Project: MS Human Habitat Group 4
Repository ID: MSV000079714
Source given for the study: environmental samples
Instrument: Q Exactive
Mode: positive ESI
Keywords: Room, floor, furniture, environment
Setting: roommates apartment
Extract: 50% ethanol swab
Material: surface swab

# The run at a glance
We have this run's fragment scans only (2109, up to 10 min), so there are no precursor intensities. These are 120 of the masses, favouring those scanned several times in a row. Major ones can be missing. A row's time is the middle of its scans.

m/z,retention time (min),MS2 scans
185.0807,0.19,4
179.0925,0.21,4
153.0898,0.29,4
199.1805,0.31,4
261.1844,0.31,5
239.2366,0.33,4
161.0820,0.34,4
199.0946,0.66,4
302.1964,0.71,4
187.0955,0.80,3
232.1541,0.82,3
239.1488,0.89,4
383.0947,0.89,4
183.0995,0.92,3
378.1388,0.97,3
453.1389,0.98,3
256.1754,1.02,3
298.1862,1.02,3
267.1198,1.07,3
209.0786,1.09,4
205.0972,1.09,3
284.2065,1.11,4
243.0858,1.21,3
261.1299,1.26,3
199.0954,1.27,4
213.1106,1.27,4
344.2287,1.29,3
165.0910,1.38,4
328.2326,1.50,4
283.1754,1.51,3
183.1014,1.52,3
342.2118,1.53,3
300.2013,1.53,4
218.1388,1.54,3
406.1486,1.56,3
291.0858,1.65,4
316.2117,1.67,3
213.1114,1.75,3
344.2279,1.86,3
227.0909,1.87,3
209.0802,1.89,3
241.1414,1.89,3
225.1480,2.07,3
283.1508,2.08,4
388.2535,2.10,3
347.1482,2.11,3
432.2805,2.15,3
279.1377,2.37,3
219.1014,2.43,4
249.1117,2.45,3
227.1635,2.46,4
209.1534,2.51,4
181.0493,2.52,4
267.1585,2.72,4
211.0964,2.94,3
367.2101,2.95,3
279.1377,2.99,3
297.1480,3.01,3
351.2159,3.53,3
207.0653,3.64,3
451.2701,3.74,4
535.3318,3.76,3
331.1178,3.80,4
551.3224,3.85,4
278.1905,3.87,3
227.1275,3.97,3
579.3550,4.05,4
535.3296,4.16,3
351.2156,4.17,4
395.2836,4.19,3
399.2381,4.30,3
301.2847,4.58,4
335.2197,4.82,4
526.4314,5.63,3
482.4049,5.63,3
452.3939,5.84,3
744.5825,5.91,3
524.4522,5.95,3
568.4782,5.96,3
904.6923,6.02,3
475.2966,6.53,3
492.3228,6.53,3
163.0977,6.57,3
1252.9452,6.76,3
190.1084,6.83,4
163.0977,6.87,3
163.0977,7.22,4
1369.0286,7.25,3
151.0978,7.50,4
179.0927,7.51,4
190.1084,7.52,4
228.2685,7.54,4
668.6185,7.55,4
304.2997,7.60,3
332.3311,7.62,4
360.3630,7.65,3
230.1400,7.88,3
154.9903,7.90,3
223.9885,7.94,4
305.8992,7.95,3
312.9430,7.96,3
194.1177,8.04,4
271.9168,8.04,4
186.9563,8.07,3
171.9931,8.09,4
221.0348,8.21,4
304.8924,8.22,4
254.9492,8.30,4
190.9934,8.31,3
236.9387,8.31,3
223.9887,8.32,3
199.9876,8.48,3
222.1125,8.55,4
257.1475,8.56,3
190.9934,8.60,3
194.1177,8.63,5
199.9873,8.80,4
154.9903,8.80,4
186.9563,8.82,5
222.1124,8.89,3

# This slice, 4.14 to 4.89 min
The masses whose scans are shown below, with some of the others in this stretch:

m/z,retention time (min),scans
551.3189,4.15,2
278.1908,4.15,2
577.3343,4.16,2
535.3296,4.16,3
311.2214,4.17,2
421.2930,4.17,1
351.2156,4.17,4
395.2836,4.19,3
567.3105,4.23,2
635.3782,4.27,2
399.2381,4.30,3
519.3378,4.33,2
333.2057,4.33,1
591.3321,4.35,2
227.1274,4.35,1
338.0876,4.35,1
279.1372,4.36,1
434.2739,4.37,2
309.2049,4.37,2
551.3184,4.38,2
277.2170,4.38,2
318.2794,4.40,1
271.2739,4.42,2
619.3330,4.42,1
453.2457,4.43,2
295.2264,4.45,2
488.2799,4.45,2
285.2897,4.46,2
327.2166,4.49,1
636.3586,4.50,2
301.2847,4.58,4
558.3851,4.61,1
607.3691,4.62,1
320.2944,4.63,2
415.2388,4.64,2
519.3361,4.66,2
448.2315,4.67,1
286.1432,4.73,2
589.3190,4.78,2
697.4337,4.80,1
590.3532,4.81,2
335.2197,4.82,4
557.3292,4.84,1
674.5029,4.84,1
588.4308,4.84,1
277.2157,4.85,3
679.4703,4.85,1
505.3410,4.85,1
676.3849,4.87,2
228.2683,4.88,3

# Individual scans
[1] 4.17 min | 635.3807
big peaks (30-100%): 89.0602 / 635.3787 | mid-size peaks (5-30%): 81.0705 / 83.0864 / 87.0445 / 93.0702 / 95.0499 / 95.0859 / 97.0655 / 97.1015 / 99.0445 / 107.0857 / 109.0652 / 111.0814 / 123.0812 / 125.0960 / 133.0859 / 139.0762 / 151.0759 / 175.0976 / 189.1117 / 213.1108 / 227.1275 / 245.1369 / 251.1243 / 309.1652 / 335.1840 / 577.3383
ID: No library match. No formula scored well. Low-mass fragments fit 151.0759 C9H11O2+, 139.0762 C8H11O2+, 125.0960 C8H13O+, 123.0812 C8H11O+, 109.0652 C7H9O+, 107.0857 C8H11+, 99.0445 C5H7O2+, 97.1015 C7H13+, 97.0655 C6H9O+, 95.0859 C7H11+, 95.0499 C6H7O+, 93.0702 C7H9+, 89.0602 C4H9O2+, 87.0445 C4H7O2+, 81.0705 C6H9+.

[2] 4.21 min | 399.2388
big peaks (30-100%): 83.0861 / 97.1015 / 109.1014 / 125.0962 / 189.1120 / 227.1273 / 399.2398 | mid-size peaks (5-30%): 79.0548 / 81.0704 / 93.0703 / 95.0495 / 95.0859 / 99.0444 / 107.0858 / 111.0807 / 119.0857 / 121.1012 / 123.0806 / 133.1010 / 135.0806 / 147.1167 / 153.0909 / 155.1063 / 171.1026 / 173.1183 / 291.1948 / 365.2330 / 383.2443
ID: Ion C21H35O7+, likely [M+H]+ of C21H34O7; structure open. (p = 0.71).
Peaks: 399.2398 = C21H35O7+ (precursor); 291.1948 = C18H27O3+; 227.1273 = C12H19O4+; 189.1120 = C9H17O4+; 173.1183 = C9H17O3+; 171.1026 = C9H15O3+; 155.1063 = C9H15O2+; 153.0909 = C9H13O2+; 147.1167 = C11H15+; 135.0806 = C9H11O+; 125.0962 = C8H13O+; 123.0806 = C8H11O+; 121.1012 = C9H13+; 119.0857 = C9H11+; 111.0807 = C7H11O+; 109.1014 = C8H13+; 107.0858 = C8H11+; 99.0444 = C5H7O2+; 97.1015 = C7H13+; 95.0859 = C7H11+; 95.0495 = C6H7O+; 93.0703 = C7H9+; 83.0861 = C6H11+; 81.0704 = C6H9+; 79.0548 = C6H7+

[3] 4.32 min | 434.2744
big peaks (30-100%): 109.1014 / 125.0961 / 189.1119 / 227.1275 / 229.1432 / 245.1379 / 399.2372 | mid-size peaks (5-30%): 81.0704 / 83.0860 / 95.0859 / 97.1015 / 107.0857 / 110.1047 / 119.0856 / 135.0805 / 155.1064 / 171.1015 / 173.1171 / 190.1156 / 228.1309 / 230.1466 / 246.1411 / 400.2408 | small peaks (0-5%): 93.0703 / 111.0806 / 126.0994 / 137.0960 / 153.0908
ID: Ion C21H40NO8+, likely [M+NH4]+ of C21H36O8; structure open. (p = 0.99).
Peaks: 399.2372 = C21H35O7+; 245.1379 = C12H21O5+; 229.1432 = C12H21O4+; 227.1275 = C12H19O4+; 189.1119 = C9H17O4+; 173.1171 = C9H17O3+; 171.1015 = C9H15O3+; 155.1064 = C9H15O2+; 153.0908 = C9H13O2+; 137.0960 = C9H13O+; 135.0805 = C9H11O+; 125.0961 = C8H13O+; 119.0856 = C9H11+; 111.0806 = C7H11O+; 109.1014 = C8H13+; 107.0857 = C8H11+; 97.1015 = C7H13+; 95.0859 = C7H11+; 93.0703 = C7H9+; 83.0860 = C6H11+; 81.0704 = C6H9+

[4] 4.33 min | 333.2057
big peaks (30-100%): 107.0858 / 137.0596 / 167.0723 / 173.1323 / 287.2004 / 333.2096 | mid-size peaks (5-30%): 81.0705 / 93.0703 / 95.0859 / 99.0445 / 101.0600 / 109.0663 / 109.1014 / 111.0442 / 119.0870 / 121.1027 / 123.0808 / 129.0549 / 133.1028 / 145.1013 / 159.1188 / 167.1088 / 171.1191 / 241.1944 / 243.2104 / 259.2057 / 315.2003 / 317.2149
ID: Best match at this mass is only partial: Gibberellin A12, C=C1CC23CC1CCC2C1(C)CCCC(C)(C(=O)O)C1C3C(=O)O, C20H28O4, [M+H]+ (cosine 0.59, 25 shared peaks). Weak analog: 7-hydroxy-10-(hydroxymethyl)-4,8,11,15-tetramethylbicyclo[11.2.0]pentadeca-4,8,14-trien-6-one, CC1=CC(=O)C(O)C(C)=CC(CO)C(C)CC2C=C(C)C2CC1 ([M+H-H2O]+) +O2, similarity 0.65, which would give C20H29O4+. Formula candidates: C20H29O4+, score 0.84. The first would be C20H28O4 as [M+H]+. Assuming C20H29O4+: fragments: 287.2004 C19H27O2+, 259.2057 C18H27O+, 243.2104 C18H27+, 241.1944 C18H25+, 173.1323 C13H17+, 145.1013 C11H13+, 137.0596 C8H9O2+, 129.0549 C6H9O3+, 123.0808 C8H11O+, 111.0442 C6H7O2+, 109.1014 C8H13+, 107.0858 C8H11+, 101.0600 C5H9O2+, 99.0445 C5H7O2+, 95.0859 C7H11+, 93.0703 C7H9+, 81.0705 C6H9+. Mass differences fit CH2O2 to 287.2004, C2H2O3 to 259.2057.

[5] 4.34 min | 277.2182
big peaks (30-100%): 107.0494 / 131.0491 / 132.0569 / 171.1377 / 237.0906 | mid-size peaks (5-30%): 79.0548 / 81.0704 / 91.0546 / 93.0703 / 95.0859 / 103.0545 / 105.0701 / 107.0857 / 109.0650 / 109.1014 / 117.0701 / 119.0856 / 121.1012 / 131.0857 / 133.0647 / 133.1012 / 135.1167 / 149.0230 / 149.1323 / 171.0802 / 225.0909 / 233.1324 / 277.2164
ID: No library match. No formula scored well. Low-mass fragments fit 131.0857 C10H11+, 121.1012 C9H13+, 119.0856 C9H11+, 117.0701 C9H9+, 109.1014 C8H13+, 109.0650 C7H9O+, 107.0857 C8H11+, 107.0494 C7H7O+, 105.0701 C8H9+, 103.0545 C8H7+, 95.0859 C7H11+, 93.0703 C7H9+, 91.0546 C7H7+, 81.0704 C6H9+, 79.0548 C6H7+.

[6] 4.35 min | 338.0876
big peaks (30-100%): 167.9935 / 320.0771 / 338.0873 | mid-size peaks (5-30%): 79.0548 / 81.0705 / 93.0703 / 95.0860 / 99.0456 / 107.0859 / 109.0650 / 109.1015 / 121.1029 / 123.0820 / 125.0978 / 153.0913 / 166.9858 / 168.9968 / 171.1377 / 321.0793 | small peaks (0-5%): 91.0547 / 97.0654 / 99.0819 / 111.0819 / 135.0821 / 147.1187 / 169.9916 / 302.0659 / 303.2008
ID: Best ion formula, uncertain: C16H20NO3S2+. (p = 0.58).
Peaks: 338.0873 = C16H20NO3S2+ (precursor); 320.0771 = C16H18NO2S2+; 302.0659 = C16H16NOS2+; 169.9916 = C6H4NO3S+; 167.9935 = C7H6NS2+; 153.0913 = C9H13O2+; 109.1015 = C8H13+; 109.0650 = C7H9O+; 107.0859 = C8H11+; 97.0654 = C6H9O+; 95.0860 = C7H11+; 93.0703 = C7H9+; 91.0547 = C7H7+; 81.0705 = C6H9+; 79.0548 = C6H7+

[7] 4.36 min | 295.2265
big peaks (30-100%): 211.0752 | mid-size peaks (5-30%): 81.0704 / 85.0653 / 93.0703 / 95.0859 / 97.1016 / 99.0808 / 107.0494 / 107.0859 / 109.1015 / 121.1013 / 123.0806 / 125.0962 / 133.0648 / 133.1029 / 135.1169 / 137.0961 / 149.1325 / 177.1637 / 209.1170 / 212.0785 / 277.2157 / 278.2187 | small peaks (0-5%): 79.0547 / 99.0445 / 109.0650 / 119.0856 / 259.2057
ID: Ion C18H31O3+, likely [M+H]+ of C18H30O3; structure open. Much of the strong signal is not assigned to this ion.

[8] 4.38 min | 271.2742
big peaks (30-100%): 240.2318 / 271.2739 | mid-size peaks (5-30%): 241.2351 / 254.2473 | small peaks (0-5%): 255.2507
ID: [M+H]+ of C16H34N2O; a weak lead is N-[3-(methylamino)propyl]dodecanamide, CCCCCCCCCCCC(=O)NCCCNC or something close to it. (p = 0.66).
Peaks: 271.2739 = C16H35N2O+ (precursor); 254.2473 = C16H32NO+; 240.2318 = C15H30NO+

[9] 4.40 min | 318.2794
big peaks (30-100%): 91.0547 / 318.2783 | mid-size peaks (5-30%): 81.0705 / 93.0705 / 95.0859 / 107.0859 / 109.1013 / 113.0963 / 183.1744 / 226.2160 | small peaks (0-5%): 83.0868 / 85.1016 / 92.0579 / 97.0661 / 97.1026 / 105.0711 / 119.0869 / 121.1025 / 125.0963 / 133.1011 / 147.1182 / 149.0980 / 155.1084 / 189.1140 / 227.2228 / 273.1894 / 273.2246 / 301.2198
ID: Ion C21H36NO+, likely [M]+ of C21H36NO; structure open. (p = 0.81).
Chance of each structure for C21H36NO [M]+: CC(=O)CCCCCCCCCC[N+](C)(C)Cc1ccccc1 (in silico) 10%; something else 90%
Peaks: 318.2783 = C21H36NO+ (precursor); 226.2160 = C14H28NO+; 183.1744 = C12H23O+; 125.0963 = C8H13O+; 113.0963 = C7H13O+; 109.1013 = C8H13+; 107.0859 = C8H11+; 95.0859 = C7H11+; 93.0705 = C7H9+; 91.0547 = C7H7+; 85.1016 = C6H13+; 81.0705 = C6H9+

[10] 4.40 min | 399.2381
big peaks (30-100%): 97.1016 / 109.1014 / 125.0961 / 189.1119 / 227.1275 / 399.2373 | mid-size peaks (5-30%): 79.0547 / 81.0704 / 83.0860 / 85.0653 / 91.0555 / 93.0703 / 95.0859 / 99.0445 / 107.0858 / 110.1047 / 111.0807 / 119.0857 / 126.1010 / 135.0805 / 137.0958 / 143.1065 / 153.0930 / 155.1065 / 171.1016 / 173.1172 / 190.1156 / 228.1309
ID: Appears at about the same time as scan 3, and together they fit one molecule, C21H36O8, as [M+NH4]+ there and [M+H-H2O]+ here. That would make the ion C21H35O7+.
Peaks: 399.2373 = C21H35O7+ (precursor); 227.1275 = C12H19O4+; 189.1119 = C9H17O4+; 173.1172 = C9H17O3+; 171.1016 = C9H15O3+; 155.1065 = C9H15O2+; 143.1065 = C8H15O2+; 137.0958 = C9H13O+; 135.0805 = C9H11O+; 125.0961 = C8H13O+; 119.0857 = C9H11+; 111.0807 = C7H11O+; 109.1014 = C8H13+; 107.0858 = C8H11+; 99.0445 = C5H7O2+; 97.1016 = C7H13+; 95.0859 = C7H11+; 93.0703 = C7H9+; 85.0653 = C5H9O+; 83.0860 = C6H11+; 81.0704 = C6H9+; 79.0547 = C6H7+

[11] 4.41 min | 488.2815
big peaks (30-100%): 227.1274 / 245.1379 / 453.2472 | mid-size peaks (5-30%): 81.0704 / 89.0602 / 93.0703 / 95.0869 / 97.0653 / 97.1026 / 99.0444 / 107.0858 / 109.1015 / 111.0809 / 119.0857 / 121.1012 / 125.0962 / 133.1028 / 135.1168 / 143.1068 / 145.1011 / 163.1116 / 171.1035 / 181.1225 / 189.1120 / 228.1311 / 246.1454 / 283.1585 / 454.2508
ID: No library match. No formula scored well. Low-mass fragments fit 163.1116 C11H15O+, 145.1011 C11H13+, 143.1068 C8H15O2+, 135.1168 C10H15+, 125.0962 C8H13O+, 121.1012 C9H13+, 119.0857 C9H11+, 111.0809 C7H11O+, 109.1015 C8H13+, 107.0858 C8H11+, 99.0444 C5H7O2+, 97.0653 C6H9O+, 93.0703 C7H9+, 89.0602 C4H9O2+, 81.0704 C6H9+.

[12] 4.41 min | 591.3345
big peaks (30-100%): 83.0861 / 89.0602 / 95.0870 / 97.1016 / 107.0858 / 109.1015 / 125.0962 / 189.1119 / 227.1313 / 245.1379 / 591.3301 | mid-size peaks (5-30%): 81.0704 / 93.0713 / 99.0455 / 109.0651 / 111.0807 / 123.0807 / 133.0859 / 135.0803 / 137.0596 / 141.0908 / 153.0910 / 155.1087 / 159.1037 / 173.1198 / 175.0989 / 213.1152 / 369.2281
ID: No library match. No formula scored well. Low-mass fragments fit 135.0803 C9H11O+, 125.0962 C8H13O+, 123.0807 C8H11O+, 111.0807 C7H11O+, 109.1015 C8H13+, 109.0651 C7H9O+, 107.0858 C8H11+, 97.1016 C7H13+, 89.0602 C4H9O2+, 83.0861 C6H11+, 81.0704 C6H9+.

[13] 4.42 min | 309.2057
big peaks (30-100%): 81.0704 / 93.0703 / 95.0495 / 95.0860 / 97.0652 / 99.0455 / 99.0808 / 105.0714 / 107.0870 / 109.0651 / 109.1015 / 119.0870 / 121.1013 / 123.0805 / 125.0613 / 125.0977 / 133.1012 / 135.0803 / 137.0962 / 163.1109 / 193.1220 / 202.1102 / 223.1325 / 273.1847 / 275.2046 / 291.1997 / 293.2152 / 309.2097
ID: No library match. No formula scored well. Mass differences fit 2 H2O to 273.1847. Low-mass fragments fit 137.0962 C9H13O+, 135.0803 C9H11O+, 123.0805 C8H11O+, 121.1013 C9H13+, 109.1015 C8H13+, 109.0651 C7H9O+, 99.0808 C6H11O+, 97.0652 C6H9O+, 95.0860 C7H11+, 95.0495 C6H7O+, 93.0703 C7H9+, 81.0704 C6H9+.

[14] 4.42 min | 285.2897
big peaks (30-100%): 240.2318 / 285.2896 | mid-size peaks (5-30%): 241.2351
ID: [M+H]+ of C17H36N2O; probably N-[3-(Dimethylamino)propyl]dodecanamide, CCCCCCCCCCCC(=O)NCCCN(C)C or a near isomer. (p = 0.74). Class: Fatty Acyls.
Peaks: 285.2896 = C17H37N2O+ (precursor); 240.2318 = C15H30NO+

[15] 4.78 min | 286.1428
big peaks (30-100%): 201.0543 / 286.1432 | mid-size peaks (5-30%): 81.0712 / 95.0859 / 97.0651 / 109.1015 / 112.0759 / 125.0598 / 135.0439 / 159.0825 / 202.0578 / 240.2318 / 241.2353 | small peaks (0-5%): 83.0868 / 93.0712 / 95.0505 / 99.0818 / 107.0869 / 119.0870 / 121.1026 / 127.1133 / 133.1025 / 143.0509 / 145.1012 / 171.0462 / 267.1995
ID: The ion is C17H20NO3+. A better scan would help confirm this. (p = 0.93).
Peaks: 286.1432 = C17H20NO3+ (precursor); 201.0543 = C12H9O3+; 145.1012 = C11H13+; 135.0439 = C8H7O2+; 125.0598 = C7H9O2+; 112.0759 = C6H10NO+; 109.1015 = C8H13+; 97.0651 = C6H9O+; 95.0859 = C7H11+

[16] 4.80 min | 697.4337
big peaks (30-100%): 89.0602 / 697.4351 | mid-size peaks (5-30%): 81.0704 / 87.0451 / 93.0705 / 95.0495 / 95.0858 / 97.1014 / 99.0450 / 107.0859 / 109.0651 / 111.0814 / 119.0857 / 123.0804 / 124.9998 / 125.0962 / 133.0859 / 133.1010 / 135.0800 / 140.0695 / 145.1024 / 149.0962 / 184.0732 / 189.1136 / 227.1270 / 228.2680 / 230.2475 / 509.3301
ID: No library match. No formula scored well. Low-mass fragments fit 149.0962 C10H13O+, 125.0962 C8H13O+, 123.0804 C8H11O+, 119.0857 C9H11+, 109.0651 C7H9O+, 107.0859 C8H11+, 97.1014 C7H13+, 95.0858 C7H11+, 95.0495 C6H7O+, 93.0705 C7H9+, 89.0602 C4H9O2+, 81.0704 C6H9+.

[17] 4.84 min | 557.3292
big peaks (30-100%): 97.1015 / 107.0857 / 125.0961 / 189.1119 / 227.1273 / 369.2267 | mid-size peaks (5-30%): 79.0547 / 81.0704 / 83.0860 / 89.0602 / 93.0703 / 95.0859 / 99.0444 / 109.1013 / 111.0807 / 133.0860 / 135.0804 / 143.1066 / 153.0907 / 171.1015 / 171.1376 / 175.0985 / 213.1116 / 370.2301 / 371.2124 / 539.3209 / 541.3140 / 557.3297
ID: Best ion formula, uncertain: C29H49O10+. Another ion of the same compound would help confirm this. (p = 0.62).
Peaks: 557.3297 = C29H49O10+ (precursor); 539.3209 = C29H47O9+; 369.2267 = C20H33O6+; 227.1273 = C12H19O4+; 213.1116 = C11H17O4+; 189.1119 = C9H17O4+; 171.1376 = C10H19O2+; 171.1015 = C9H15O3+; 153.0907 = C9H13O2+; 143.1066 = C8H15O2+; 135.0804 = C9H11O+; 125.0961 = C8H13O+; 111.0807 = C7H11O+; 109.1013 = C8H13+; 107.0857 = C8H11+; 99.0444 = C5H7O2+; 97.1015 = C7H13+; 95.0859 = C7H11+; 93.0703 = C7H9+; 89.0602 = C4H9O2+; 83.0860 = C6H11+; 81.0704 = C6H9+; 79.0547 = C6H7+

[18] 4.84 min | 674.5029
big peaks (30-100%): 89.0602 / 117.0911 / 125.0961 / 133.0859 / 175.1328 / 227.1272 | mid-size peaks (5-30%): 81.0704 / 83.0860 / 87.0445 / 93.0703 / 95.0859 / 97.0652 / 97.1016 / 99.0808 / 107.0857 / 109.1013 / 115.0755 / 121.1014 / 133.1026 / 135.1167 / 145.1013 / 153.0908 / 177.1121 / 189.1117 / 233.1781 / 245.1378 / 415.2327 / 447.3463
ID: [M+NH4]+ of C33H68O12; best candidate, uncertain: PPG (11), CC(O)COC(C)COC(C)COC(C)COC(C)COC(C)COC(C)COC(C)COC(C)COC(C)COC(C)CO. (p = 0.60). Class: Organooxygen compounds. A better scan would help confirm this.
Chance of each structure for C33H68O12 [M+NH4]+: PPG (11), CC(O)COC(C)COC(C)COC(C)COC(C)COC(C)COC(C)COC(C)COC(C)COC(C)COC(C)CO 60%; something else 40%
Peaks: 245.1378 = C12H21O5+; 233.1781 = C15H23NO+•; 227.1272 = C12H19O4+; 189.1117 = C9H17O4+; 177.1121 = C8H17O4+; 175.1328 = C9H19O3+; 153.0908 = C9H13O2+; 145.1013 = C11H13+; 135.1167 = C10H15+; 125.0961 = C8H13O+; 121.1014 = C9H13+; 117.0911 = C6H13O2+; 115.0755 = C6H11O2+; 109.1013 = C8H13+; 107.0857 = C8H11+; 99.0808 = C6H11O+; 97.1016 = C7H13+; 97.0652 = C6H9O+; 95.0859 = C7H11+; 93.0703 = C7H9+; 89.0602 = C4H9O2+; 87.0445 = C4H7O2+; 83.0860 = C6H11+; 81.0704 = C6H9+

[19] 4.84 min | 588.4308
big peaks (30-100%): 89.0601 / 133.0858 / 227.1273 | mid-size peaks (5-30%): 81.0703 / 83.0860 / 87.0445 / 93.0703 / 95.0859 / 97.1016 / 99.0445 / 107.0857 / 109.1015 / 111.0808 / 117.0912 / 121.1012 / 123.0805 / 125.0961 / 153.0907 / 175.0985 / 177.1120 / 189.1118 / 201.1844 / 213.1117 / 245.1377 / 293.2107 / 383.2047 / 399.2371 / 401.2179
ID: Ion C28H62NO11+, likely [M+NH4]+ of C28H58O11; structure open. (p = 0.88). Class: Organooxygen compounds. A better scan would help confirm this.
Chance of each structure for C28H58O11 [M+NH4]+: CCCCCCCCOCCOCCOCCOCCOCCOCCOCCOCCOCCOCCO 28%; CCCCC(CC)COCCOCCOCCOCCOCCOCCOCCOCCOCCOCCO 5%; something else 67%
Peaks: 293.2107 = C18H29O3+; 245.1377 = C12H21O5+; 227.1273 = C12H19O4+; 213.1117 = C11H17O4+; 201.1844 = C12H25O2+; 189.1118 = C9H17O4+; 177.1120 = C8H17O4+; 153.0907 = C9H13O2+; 125.0961 = C8H13O+; 123.0805 = C8H11O+; 121.1012 = C9H13+; 117.0912 = C6H13O2+; 111.0808 = C7H11O+; 109.1015 = C8H13+; 107.0857 = C8H11+; 99.0445 = C5H7O2+; 97.1016 = C7H13+; 95.0859 = C7H11+; 93.0703 = C7H9+; 89.0601 = C4H9O2+; 87.0445 = C4H7O2+; 83.0860 = C6H11+; 81.0703 = C6H9+

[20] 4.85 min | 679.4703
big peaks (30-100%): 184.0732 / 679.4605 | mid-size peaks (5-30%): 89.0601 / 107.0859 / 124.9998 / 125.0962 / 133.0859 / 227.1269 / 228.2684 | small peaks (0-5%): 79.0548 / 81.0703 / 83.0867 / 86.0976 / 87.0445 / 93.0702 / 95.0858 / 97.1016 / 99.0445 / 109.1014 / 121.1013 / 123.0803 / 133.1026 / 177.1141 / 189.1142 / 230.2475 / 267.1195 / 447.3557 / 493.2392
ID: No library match. No formula scored well. Low-mass fragments fit 125.0962 C8H13O+, 123.0803 C8H11O+, 121.1013 C9H13+, 109.1014 C8H13+, 107.0859 C8H11+, 99.0445 C5H7O2+, 97.1016 C7H13+, 95.0858 C7H11+, 93.0702 C7H9+, 89.0601 C4H9O2+, 87.0445 C4H7O2+, 81.0703 C6H9+, 79.0548 C6H7+.

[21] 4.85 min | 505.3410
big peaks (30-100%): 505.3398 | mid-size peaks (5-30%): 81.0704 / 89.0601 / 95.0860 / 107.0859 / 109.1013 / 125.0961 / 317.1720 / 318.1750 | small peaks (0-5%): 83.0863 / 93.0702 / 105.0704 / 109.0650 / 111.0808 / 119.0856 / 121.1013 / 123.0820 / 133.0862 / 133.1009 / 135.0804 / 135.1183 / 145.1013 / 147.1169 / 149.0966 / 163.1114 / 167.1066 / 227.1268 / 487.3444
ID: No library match. No formula scored well. Low-mass fragments fit 149.0966 C10H13O+, 147.1169 C11H15+, 145.1013 C11H13+, 135.0804 C9H11O+, 125.0961 C8H13O+, 121.1013 C9H13+, 119.0856 C9H11+, 111.0808 C7H11O+, 109.1013 C8H13+, 109.0650 C7H9O+, 107.0859 C8H11+, 105.0704 C8H9+, 95.0860 C7H11+, 93.0702 C7H9+, 89.0601 C4H9O2+, 83.0863 C6H11+, 81.0704 C6H9+.

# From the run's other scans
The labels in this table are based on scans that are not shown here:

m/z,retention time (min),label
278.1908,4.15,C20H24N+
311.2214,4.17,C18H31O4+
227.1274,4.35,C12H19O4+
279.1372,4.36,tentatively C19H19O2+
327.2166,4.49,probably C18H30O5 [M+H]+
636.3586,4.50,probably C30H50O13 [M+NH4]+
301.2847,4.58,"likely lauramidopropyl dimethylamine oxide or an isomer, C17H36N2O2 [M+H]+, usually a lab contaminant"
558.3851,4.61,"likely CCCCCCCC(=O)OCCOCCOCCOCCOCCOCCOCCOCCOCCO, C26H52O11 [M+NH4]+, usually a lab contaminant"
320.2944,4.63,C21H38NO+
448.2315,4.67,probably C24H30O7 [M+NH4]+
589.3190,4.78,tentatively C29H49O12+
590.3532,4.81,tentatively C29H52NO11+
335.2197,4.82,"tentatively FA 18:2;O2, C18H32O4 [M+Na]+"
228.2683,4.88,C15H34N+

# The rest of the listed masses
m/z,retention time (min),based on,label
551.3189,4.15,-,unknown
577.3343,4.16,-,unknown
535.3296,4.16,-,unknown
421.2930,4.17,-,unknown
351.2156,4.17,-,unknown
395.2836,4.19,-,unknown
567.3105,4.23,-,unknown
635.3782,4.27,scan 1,unknown
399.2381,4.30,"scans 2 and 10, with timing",probably [M+H-H2O]+ of the molecule that gives 434.2739 (C21H36O8)
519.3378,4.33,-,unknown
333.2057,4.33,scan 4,unknown
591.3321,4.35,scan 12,unknown
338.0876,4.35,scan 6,tentatively C16H20NO3S2+
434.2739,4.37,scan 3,probably C21H36O8 [M+NH4]+
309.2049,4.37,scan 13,unknown
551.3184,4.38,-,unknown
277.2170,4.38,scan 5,unknown
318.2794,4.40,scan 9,probably C21H36NO [M]+
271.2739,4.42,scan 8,"tentatively N-[3-(methylamino)propyl]dodecanamide or an isomer, C16H34N2O [M+H]+, usually a lab contaminant"
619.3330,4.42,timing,probably [M+H]+ of the molecule that gives 636.3586 (C30H50O13)
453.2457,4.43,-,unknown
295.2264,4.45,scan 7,probably C18H30O3 [M+H]+ (the spectrum may be mixed)
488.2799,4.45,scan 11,unknown
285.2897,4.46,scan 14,"likely N-[3-(Dimethylamino)propyl]dodecanamide or an isomer, C17H36N2O [M+H]+, usually a lab contaminant"
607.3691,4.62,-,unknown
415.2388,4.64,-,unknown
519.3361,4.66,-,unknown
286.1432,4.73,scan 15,probably C17H20NO3+
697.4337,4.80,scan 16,unknown
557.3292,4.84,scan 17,tentatively C29H49O10+
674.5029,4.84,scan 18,"tentatively PPG (11), C33H68O12 [M+NH4]+, usually a lab contaminant"
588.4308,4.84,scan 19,probably C28H58O11 [M+NH4]+
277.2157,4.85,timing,probably [M+H-2H2O]+ of the molecule that gives 335.2197 (tentatively FA 18:2;O2)
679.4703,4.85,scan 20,unknown
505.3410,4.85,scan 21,unknown
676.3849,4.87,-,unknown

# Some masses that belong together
- At 4.37 min, 2 masses probably come from one molecule, C21H36O8: 434.2739 [M+NH4]+ and 399.2381 [M+H-H2O]+.
- At 4.50 min, 2 masses probably come from one molecule, C30H50O13: 636.3586 [M+NH4]+ and 619.3330 [M+H]+.
- At 4.82 min, 2 masses probably come from one molecule, tentatively FA 18:2;O2 (C18H32O4): 335.2197 [M+Na]+ and 277.2157 [M+H-2H2O]+.